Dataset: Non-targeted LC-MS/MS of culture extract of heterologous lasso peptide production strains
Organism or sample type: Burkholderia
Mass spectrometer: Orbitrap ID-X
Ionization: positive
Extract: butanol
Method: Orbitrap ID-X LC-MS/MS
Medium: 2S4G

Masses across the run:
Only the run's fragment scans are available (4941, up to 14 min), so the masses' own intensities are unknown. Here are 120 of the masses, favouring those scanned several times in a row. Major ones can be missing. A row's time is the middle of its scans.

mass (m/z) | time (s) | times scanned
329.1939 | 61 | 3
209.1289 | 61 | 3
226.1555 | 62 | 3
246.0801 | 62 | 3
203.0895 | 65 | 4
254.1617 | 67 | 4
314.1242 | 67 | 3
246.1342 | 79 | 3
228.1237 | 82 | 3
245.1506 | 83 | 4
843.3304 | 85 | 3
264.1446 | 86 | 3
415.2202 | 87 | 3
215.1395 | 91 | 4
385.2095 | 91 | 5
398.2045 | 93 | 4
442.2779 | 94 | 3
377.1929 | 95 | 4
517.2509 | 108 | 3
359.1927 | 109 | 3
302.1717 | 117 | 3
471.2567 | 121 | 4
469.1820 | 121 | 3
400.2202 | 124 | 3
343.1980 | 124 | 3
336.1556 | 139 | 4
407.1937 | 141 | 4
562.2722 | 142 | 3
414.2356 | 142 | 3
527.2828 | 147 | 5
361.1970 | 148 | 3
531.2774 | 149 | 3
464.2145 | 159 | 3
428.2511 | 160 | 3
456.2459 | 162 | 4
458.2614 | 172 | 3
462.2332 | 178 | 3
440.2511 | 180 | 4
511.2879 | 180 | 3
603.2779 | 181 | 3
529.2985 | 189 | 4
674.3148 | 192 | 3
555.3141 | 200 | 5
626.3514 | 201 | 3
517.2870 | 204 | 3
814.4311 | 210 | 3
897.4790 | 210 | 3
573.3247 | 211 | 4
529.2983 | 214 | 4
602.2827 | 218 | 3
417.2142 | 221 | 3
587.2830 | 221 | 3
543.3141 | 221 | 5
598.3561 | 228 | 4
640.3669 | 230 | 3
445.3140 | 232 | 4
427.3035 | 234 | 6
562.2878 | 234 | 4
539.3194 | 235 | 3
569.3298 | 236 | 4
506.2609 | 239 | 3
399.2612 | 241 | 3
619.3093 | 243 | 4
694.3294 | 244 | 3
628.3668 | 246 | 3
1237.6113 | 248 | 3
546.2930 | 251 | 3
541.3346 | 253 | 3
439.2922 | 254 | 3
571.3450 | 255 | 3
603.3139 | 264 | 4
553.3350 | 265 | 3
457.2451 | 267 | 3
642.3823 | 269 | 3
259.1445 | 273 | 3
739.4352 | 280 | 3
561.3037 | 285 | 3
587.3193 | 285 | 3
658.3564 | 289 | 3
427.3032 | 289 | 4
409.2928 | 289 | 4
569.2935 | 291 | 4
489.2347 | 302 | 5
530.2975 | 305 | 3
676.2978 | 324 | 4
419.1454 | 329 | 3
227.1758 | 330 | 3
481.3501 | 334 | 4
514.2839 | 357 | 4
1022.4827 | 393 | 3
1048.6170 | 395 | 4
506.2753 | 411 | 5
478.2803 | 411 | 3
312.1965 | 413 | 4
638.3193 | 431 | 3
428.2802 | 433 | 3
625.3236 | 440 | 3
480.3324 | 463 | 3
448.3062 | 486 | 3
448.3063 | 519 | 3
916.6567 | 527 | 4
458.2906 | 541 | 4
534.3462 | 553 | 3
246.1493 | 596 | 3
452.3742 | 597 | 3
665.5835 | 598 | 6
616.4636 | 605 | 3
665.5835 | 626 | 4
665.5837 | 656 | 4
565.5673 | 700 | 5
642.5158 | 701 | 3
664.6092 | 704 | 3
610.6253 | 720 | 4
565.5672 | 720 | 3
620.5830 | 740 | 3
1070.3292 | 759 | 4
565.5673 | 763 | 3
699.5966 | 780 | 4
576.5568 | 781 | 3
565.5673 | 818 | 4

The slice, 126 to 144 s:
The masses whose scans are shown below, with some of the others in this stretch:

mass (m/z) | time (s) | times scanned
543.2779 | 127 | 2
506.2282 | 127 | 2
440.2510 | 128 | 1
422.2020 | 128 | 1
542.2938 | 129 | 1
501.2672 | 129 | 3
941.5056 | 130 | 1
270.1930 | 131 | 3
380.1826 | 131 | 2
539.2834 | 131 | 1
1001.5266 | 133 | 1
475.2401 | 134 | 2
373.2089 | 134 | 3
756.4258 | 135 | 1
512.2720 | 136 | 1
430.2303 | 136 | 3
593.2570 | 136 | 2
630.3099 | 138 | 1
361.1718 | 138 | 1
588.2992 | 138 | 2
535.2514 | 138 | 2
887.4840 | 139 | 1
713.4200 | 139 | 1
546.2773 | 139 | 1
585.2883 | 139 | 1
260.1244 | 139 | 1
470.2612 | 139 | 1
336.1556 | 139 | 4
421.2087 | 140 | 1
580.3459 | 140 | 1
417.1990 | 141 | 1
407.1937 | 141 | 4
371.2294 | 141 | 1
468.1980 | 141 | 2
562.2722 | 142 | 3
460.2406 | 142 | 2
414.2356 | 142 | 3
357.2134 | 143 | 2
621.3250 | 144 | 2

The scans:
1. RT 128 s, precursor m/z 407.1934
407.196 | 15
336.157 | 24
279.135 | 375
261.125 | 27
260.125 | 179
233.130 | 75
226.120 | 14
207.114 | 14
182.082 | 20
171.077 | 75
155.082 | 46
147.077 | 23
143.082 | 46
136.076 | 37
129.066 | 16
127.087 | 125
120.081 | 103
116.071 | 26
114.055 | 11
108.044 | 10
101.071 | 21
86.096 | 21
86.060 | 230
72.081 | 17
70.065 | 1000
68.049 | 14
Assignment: Ion C19H27N4O6+, likely [M+H]+ of C19H26N4O6; structure open.
Peaks:
- 70.065: C4H8N+
- 86.060: C4H8NO+
- 120.081: C8H10N+
- 127.087: C6H11N2O+
- 143.082: C6H11N2O2+
- 155.082: C7H11N2O2+
- 171.077: C7H11N2O3+
- 260.125: C10H18N3O5+ (C9H9NO lost)
- 407.196: C19H27N4O6+ precursor

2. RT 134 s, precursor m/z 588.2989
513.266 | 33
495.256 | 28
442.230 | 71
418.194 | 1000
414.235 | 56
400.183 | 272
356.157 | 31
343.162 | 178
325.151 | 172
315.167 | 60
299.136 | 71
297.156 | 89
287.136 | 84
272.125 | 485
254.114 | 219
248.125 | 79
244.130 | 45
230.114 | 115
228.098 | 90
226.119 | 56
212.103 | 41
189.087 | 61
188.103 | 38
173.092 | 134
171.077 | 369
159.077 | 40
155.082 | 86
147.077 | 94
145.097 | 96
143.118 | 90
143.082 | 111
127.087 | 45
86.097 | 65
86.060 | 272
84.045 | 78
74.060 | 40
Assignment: Ion C24H42N7O10+, likely [M+H]+ of C24H41N7O10; structure open.
Peaks:
- 74.060: C3H8NO+
- 84.045: C4H6NO+
- 86.060: C4H8NO+
- 86.097: C5H12N+
- 127.087: C6H11N2O+
- 143.082: C6H11N2O2+
- 143.118: C7H15N2O+
- 145.097: C6H13N2O2+
- 147.077: C5H11N2O3+
- 155.082: C7H11N2O2+
- 159.077: C6H11N2O3+
- 171.077: C7H11N2O3+
- 173.092: C7H13N2O3+
- 189.087: C7H13N2O4+
- 212.103: C9H14N3O3+
- 226.119: C10H16N3O3+
- 228.098: C9H14N3O4+
- 244.130: C10H18N3O4+
- 248.125: C9H18N3O5+
- 254.114: C11H16N3O4+
- 287.136: C11H19N4O5+
- 297.156: C13H21N4O4+
- 299.136: C12H19N4O5+
- 315.167: C13H23N4O5+
- 325.151: C14H21N4O5+
- 343.162: C14H23N4O6+
- 400.183: C16H26N5O7+ (C8H16N2O3 lost)
- 414.235: C18H32N5O6+ (C6H10N2O4 lost)
- 418.194: C16H28N5O8+ (C8H14N2O2 lost)
- 442.230: C19H32N5O7+ (C5H10N2O3 lost)

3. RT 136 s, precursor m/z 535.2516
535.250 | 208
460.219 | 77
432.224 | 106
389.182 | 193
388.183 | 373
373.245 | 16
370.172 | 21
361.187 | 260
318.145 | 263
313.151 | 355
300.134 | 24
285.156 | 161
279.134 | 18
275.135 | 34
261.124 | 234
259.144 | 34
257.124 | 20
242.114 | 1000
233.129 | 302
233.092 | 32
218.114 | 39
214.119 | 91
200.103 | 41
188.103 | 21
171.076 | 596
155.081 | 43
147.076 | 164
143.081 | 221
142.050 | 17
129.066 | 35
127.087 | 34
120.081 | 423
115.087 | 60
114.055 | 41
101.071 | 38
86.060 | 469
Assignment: Ion C24H35N6O8+, likely [M+H]+ of C24H34N6O8; structure open.
Candidates for C24H34N6O8 [M+H]+, with the chance of each:
- 0.21 CC(NC(=O)CNC(=O)C1CC(O)CN1C(=O)C(N)Cc1ccccc1)C(=O)NC(C)C(=O)NCC(=O)O (in silico)
- 0.79 something else
Peaks:
- 86.060: C4H8NO+
- 114.055: C5H8NO2+
- 115.087: C5H11N2O+
- 120.081: C8H10N+
- 143.081: C6H11N2O2+
- 147.076: C5H11N2O3+
- 155.081: C7H11N2O2+
- 171.076: C7H11N2O3+
- 200.103: C8H14N3O3+
- 214.119: C9H16N3O3+
- 233.129: C13H17N2O2+
- 242.114: C10H16N3O4+
- 261.124: C14H17N2O3+
- 285.156: C12H21N4O4+
- 313.151: C13H21N4O5+
- 318.145: C16H20N3O4+
- 388.183: C15H26N5O7+ (C9H9NO lost)
- 389.182: C19H25N4O5+ (C5H10N2O3 lost)
- 432.224: C21H30N5O5+ (C3H5NO3 lost)
- 460.219: C22H30N5O6+ (C2H5NO2 lost)
- 535.250: C24H35N6O8+ precursor

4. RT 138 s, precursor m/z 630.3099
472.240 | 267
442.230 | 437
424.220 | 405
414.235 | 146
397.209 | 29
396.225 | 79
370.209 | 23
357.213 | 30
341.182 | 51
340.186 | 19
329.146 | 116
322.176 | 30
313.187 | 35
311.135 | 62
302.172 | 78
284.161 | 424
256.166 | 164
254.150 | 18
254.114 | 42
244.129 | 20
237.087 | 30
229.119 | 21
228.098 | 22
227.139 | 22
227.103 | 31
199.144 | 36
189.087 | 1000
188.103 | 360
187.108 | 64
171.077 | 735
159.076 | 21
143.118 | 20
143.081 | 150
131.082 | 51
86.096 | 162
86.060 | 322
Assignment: Ion C26H44N7O11+, likely [M+H]+ of C26H43N7O11; structure open.
Peaks:
- 86.060: C4H8NO+
- 86.096: C5H12N+
- 131.082: C5H11N2O2+
- 143.081: C6H11N2O2+
- 171.077: C7H11N2O3+
- 187.108: C8H15N2O3+
- 188.103: C7H14N3O3+
- 189.087: C7H13N2O4+
- 254.114: C11H16N3O4+
- 256.166: C12H22N3O3+
- 311.135: C13H19N4O5+
- 341.182: C15H25N4O5+
- 396.225: C18H30N5O5+
- 414.235: C18H32N5O6+
- 424.220: C19H30N5O6+
- 472.240: C20H34N5O8+ (C6H10N2O3 lost)

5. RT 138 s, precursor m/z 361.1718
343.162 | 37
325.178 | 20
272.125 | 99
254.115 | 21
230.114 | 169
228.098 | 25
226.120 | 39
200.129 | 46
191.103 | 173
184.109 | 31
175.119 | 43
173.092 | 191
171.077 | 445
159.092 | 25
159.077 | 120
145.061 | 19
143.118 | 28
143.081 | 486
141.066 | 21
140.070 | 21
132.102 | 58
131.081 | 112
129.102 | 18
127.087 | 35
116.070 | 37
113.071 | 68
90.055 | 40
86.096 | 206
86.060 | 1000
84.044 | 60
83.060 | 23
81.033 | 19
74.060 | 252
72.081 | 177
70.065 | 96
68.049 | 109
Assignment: Ion C14H25N4O7+, likely [M+H]+ of C14H24N4O7; structure open. Class: Polypeptides.
Candidates for C14H24N4O7 [M+H]+, with the chance of each:
- 0.18 CC(NC(=O)C(NC(=O)CNC(=O)C1CC(O)CN1)C(C)O)C(=O)O (in silico)
- 0.82 something else
Peaks:
- 68.049: C4H6N+
- 70.065: C4H8N+
- 72.081: C4H10N+
- 74.060: C3H8NO+
- 84.044: C4H6NO+
- 86.060: C4H8NO+
- 86.096: C5H12N+
- 90.055: C3H8NO2+
- 113.071: C5H9N2O+
- 131.081: C5H11N2O2+
- 132.102: C6H14NO2+
- 143.081: C6H11N2O2+
- 159.077: C6H11N2O3+
- 171.077: C7H11N2O3+ (C7H14N2O4 lost)
- 173.092: C7H13N2O3+ (C7H12N2O4 lost)
- 175.119: C6H15N4O2+ (C8H10O5 lost)
- 191.103: C7H15N2O4+ (C7H10N2O3 lost)
- 200.129: C10H18NO3+ (C4H7N3O4 lost)
- 230.114: C9H16N3O4+ (C5H9NO3 lost)
- 272.125: C11H18N3O5+ (C3H7NO2 lost)

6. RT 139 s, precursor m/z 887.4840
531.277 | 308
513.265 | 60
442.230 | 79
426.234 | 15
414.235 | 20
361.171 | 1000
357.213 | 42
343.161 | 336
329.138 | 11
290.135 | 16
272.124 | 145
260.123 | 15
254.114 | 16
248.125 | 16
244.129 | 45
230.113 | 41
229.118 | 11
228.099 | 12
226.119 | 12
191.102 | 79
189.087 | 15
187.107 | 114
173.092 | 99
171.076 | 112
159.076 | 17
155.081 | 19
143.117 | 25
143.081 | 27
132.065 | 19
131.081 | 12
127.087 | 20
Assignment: Tentative composition C38H67N10O14+. Another ion of the same compound would help confirm this.
Peaks:
- 171.076: C7H11N2O3+
- 173.092: C7H13N2O3+
- 187.107: C8H15N2O3+
- 191.102: C7H15N2O4+
- 230.113: C9H16N3O4+
- 244.129: C10H18N3O4+
- 272.124: C11H18N3O5+

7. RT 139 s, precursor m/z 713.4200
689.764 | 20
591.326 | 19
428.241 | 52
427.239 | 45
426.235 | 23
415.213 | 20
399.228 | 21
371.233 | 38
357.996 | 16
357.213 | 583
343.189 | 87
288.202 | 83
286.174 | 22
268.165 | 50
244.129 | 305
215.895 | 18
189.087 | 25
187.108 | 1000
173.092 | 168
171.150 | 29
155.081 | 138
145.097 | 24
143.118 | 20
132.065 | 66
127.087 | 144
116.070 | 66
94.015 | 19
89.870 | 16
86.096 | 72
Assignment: Ion C32H57N8O10+, likely [2M+H]+ of C16H28N4O5; structure open. Another ion of the same compound would help confirm this.
Peaks:
- 86.096: C5H12N+
- 116.070: C5H10NO2+
- 127.087: C6H11N2O+
- 132.065: C5H10NO3+
- 155.081: C7H11N2O2+
- 173.092: C7H13N2O3+
- 187.108: C8H15N2O3+
- 244.129: C10H18N3O4+
- 268.165: C13H22N3O3+
- 288.202: C12H26N5O3+
- 427.239: C16H35N4O9+

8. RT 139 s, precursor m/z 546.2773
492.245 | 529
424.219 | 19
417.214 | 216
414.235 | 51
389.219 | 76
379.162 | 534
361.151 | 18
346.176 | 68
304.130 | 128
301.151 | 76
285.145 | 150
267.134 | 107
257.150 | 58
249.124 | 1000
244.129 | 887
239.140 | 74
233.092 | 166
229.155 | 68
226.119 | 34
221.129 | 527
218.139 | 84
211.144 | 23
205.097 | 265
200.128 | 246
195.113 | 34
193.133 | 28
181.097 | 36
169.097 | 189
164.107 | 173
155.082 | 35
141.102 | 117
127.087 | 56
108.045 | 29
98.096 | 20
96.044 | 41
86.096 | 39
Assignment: Tentative composition C24H36N9O6+. A better scan would help confirm this.
Peaks:
- 96.044: C5H6NO+
- 127.087: C6H11N2O+
- 141.102: C7H13N2O+
- 164.107: C10H14NO+
- 169.097: C8H13N2O2+
- 200.128: C10H18NO3+
- 205.097: C11H13N2O2+
- 221.129: C12H17N2O2+
- 229.155: C11H21N2O3+
- 233.092: C12H13N2O3+
- 239.140: C12H19N2O3+
- 244.129: C10H18N3O4+
- 249.124: C13H17N2O3+
- 257.150: C12H21N2O4+
- 267.134: C13H19N2O4+
- 304.130: C15H18N3O4+
- 346.176: C18H24N3O4+
- 379.162: C17H23N4O6+ (C7H13N5 lost)
- 492.245: C21H32N8O6+•

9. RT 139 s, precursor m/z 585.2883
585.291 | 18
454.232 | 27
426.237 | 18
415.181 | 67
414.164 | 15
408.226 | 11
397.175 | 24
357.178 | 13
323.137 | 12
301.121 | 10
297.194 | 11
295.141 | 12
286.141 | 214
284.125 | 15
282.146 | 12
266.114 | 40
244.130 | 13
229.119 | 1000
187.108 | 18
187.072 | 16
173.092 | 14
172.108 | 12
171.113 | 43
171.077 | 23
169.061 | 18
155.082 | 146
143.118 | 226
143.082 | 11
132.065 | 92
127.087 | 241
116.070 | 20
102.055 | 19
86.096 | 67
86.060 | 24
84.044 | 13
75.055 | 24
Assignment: Ion C25H41N6O10+, likely [M+H]+ of C25H40N6O10; structure open. Class: Polypeptides.
Peaks:
- 86.096: C5H12N+
- 127.087: C6H11N2O+
- 132.065: C5H10NO3+
- 143.118: C7H15N2O+
- 155.082: C7H11N2O2+
- 171.113: C8H15N2O2+
- 229.119: C10H17N2O4+
- 266.114: C12H16N3O4+
- 585.291: C25H41N6O10+ precursor

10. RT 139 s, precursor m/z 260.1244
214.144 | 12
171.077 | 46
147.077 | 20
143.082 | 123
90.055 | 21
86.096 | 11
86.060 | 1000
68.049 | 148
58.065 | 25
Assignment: Composition C10H18N3O5+; not identified further.
Peaks:
- 68.049: C4H6N+ (C6H12N2O5 lost)
- 86.060: C4H8NO+ (C6H10N2O4 lost)
- 143.082: C6H11N2O2+ (C4H7NO3 lost)
- 171.077: C7H11N2O3+ (C3H7NO2 lost)

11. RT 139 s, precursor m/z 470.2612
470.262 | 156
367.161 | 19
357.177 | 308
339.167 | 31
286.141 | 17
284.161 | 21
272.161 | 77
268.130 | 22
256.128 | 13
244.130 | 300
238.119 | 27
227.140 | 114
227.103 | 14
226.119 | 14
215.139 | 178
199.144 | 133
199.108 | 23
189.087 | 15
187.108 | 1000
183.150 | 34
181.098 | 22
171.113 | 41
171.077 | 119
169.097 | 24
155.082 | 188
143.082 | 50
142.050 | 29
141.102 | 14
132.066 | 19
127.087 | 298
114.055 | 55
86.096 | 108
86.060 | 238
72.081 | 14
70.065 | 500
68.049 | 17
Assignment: Ion C21H36N5O7+, likely [M+H]+ of C21H35N5O7; structure open.
Peaks:
- 70.065: C4H8N+
- 86.060: C4H8NO+
- 86.096: C5H12N+
- 114.055: C5H8NO2+
- 127.087: C6H11N2O+
- 143.082: C6H11N2O2+
- 155.082: C7H11N2O2+
- 171.077: C7H11N2O3+
- 171.113: C8H15N2O2+
- 187.108: C8H15N2O3+
- 199.144: C10H19N2O2+
- 215.139: C10H19N2O3+
- 227.140: C11H19N2O3+
- 244.130: C10H18N3O4+
- 272.161: C12H22N3O4+ (C9H14N2O3 lost)
- 357.177: C15H25N4O6+ (C6H11NO lost)
- 470.262: C21H36N5O7+ precursor

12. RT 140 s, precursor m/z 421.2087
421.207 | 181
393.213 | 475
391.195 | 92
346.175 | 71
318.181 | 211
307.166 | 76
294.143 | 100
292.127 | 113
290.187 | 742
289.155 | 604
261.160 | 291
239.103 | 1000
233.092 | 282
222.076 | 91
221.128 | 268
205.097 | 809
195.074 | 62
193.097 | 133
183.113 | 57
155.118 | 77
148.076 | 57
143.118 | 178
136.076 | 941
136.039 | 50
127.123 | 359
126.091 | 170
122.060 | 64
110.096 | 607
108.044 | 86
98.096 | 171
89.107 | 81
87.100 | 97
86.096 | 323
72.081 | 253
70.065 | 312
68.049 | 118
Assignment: Tentative formulas, best first: C20H29N4O6+ 0.55. Top candidate: [M+H]+ of C20H28N4O6. Assuming C20H29N4O6+: assigned ions: 393.213 C19H29N4O5+, 346.175 C18H24N3O4+, 318.181 C17H24N3O3+, 307.166 C16H23N2O4+, 290.187 C16H24N3O2+, 289.155 C16H21N2O3+, 261.160 C15H21N2O2+, 239.103 C11H15N2O4+, 233.092 C12H13N2O3+, 222.076 C11H12NO4+, 221.128 C12H17N2O2+, 205.097 C11H13N2O2+, 193.097 C10H13N2O2+, 183.113 C9H15N2O2+, 155.118 C8H15N2O+, 148.076 C9H10NO+, 143.118 C7H15N2O+, 136.076 C8H10NO+, 136.039 C7H6NO2+, 127.123 C7H15N2+, 126.091 C7H12NO+, 122.060 C7H8NO+, 110.096 C7H12N+, 108.044 C6H6NO+, 98.096 C6H12N+, 89.107 C4H13N2+, 86.096 C5H12N+, 72.081 C4H10N+, 70.065 C4H8N+, 68.049 C4H6N+. Neutral losses: CO to 393.213.

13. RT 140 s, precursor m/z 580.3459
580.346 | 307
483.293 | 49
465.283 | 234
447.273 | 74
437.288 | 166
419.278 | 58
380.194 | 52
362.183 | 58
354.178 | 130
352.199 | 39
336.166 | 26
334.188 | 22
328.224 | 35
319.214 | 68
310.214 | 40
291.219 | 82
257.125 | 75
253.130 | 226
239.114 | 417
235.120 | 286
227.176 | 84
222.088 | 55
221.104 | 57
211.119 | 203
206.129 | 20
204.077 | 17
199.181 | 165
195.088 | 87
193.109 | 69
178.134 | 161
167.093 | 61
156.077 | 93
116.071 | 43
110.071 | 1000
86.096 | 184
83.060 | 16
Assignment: Ion C27H46N7O7+, likely [M+H]+ of C27H45N7O7; structure open.
Peaks:
- 86.096: C5H12N+
- 110.071: C5H8N3+
- 116.071: C5H10NO2+
- 156.077: C6H10N3O2+
- 167.093: C7H11N4O+
- 178.134: C10H16N3+
- 193.109: C9H13N4O+
- 195.088: C8H11N4O2+
- 199.181: C11H23N2O+
- 211.119: C9H15N4O2+
- 221.104: C10H13N4O2+
- 222.088: C10H12N3O3+
- 227.176: C12H23N2O2+
- 235.120: C11H15N4O2+
- 239.114: C10H15N4O3+
- 253.130: C11H17N4O3+
- 257.125: C10H17N4O4+
- 291.219: C16H27N4O+
- 319.214: C17H27N4O2+
- 354.178: C15H24N5O5+
- 362.183: C17H24N5O4+
- 380.194: C17H26N5O5+
- 419.278: C21H35N6O3+ (C6H11NO4 lost)
- 437.288: C21H37N6O4+ (C6H9NO3 lost)
- 465.283: C22H37N6O5+ (C5H9NO2 lost)
- 483.293: C22H39N6O6+ (C5H7NO lost)
- 580.346: C27H46N7O7+ precursor

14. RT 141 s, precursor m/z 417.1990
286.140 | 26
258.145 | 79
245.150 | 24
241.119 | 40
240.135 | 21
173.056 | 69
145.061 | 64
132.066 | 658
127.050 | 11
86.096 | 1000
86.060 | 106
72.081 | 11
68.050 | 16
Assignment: Ion C17H29N4O8+, likely [M+H]+ of C17H28N4O8; structure open.
Candidates for C17H28N4O8 [M+H]+, with the chance of each:
- 0.15 CCC(C)C(NC(=O)C(CC(=O)O)NC(=O)CN)C(=O)N1CC(O)CC1C(=O)O (in silico)
- 0.04 CC(C)CC(NC(=O)C(CC(=O)O)NC(=O)CN)C(=O)N1CC(O)CC1C(=O)O (in silico)
- 0.81 something else
Peaks:
- 86.060: C4H8NO+
- 86.096: C5H12N+
- 132.066: C5H10NO3+
- 145.061: C5H9N2O3+
- 173.056: C6H9N2O4+
- 258.145: C11H20N3O4+ (C6H9NO4 lost)

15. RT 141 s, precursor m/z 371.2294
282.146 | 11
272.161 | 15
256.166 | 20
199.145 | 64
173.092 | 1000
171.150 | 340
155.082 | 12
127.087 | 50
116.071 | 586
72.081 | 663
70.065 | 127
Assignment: Ion C17H31N4O5+, likely [M+H]+ of C17H30N4O5; structure open. Class: Polypeptides.
Candidates for C17H30N4O5 [M+H]+, with the chance of each:
- 0.20 CC(C)C(N)C(=O)NC(C(=O)NCC(=O)N1CCCC1C(=O)O)C(C)C (in silico)
- 0.80 something else
Peaks:
- 70.065: C4H8N+
- 72.081: C4H10N+
- 116.071: C5H10NO2+
- 127.087: C6H11N2O+
- 171.150: C9H19N2O+
- 173.092: C7H13N2O3+ (C10H18N2O2 lost)
- 199.145: C10H19N2O2+ (C7H12N2O3 lost)

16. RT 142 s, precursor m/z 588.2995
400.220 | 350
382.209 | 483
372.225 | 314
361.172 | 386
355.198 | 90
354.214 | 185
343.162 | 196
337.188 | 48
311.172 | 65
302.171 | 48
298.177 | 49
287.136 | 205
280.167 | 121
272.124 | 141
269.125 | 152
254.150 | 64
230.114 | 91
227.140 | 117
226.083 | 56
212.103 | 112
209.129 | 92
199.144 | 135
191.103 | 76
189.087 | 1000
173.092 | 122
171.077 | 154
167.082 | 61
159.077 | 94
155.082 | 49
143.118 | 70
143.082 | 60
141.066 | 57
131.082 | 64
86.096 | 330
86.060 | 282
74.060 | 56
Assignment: Ion C24H42N7O10+, likely [M+H]+ of C24H41N7O10; structure open.
Peaks:
- 74.060: C3H8NO+
- 86.060: C4H8NO+
- 86.096: C5H12N+
- 131.082: C5H11N2O2+
- 141.066: C6H9N2O2+
- 143.082: C6H11N2O2+
- 143.118: C7H15N2O+
- 155.082: C7H11N2O2+
- 159.077: C6H11N2O3+
- 167.082: C8H11N2O2+
- 171.077: C7H11N2O3+
- 173.092: C7H13N2O3+
- 189.087: C7H13N2O4+
- 191.103: C7H15N2O4+
- 199.144: C10H19N2O2+
- 209.129: C11H17N2O2+
- 212.103: C9H14N3O3+
- 227.140: C11H19N2O3+
- 254.150: C12H20N3O3+
- 269.125: C11H17N4O4+
- 272.124: C11H18N3O5+
- 280.167: C14H22N3O3+
- 287.136: C11H19N4O5+
- 298.177: C14H24N3O4+
- 302.171: C13H24N3O5+
- 311.172: C14H23N4O4+
- 337.188: C16H25N4O4+
- 343.162: C14H23N4O6+
- 354.214: C16H28N5O4+
- 361.172: C14H25N4O7+
- 372.225: C16H30N5O5+
- 382.209: C17H28N5O5+
- 400.220: C17H30N5O6+ (C7H12N2O4 lost)

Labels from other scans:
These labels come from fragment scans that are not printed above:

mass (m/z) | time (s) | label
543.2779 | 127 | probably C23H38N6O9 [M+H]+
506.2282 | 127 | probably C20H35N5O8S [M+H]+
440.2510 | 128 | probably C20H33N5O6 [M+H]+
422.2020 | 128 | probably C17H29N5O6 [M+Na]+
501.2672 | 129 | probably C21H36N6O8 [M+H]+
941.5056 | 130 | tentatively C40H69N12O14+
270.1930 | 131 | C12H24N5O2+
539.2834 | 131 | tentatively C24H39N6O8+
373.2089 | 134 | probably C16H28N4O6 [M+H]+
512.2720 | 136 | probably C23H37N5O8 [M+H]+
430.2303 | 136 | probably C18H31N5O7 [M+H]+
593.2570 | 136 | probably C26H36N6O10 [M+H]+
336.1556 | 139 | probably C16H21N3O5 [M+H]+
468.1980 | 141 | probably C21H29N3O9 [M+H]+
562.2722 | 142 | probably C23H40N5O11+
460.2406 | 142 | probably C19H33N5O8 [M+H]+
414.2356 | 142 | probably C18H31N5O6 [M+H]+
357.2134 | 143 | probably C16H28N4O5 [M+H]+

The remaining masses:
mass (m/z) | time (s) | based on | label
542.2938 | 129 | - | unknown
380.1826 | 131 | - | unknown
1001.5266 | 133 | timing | probably [2M+H]+ of the molecule that gives 501.2672 (C21H36N6O8)
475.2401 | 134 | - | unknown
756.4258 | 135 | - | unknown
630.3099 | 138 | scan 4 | probably C26H43N7O11 [M+H]+
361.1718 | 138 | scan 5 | probably C14H24N4O7 [M+H]+
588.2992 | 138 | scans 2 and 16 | probably C24H41N7O10 [M+H]+
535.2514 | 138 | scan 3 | probably C24H34N6O8 [M+H]+
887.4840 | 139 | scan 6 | tentatively C38H67N10O14+
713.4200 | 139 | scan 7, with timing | probably [2M+H]+ of the molecule that gives 357.2134 (C16H28N4O5)
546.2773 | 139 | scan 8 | tentatively C24H36N9O6+
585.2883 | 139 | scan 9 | probably C25H40N6O10 [M+H]+
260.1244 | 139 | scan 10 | C10H18N3O5+
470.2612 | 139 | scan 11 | probably C21H35N5O7 [M+H]+
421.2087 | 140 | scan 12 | unknown
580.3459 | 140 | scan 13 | probably C27H45N7O7 [M+H]+
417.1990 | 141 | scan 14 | probably C17H28N4O8 [M+H]+
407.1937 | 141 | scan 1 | probably C19H26N4O6 [M+H]+
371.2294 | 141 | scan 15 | probably C17H30N4O5 [M+H]+
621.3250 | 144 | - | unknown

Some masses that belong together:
- At 129 s, 2 masses probably come from one molecule, C21H36N6O8: 501.2672 [M+H]+ and 1001.5266 [2M+H]+.
- At 143 s, 2 masses probably come from one molecule, C16H28N4O5: 357.2134 [M+H]+ and 713.4200 [2M+H]+.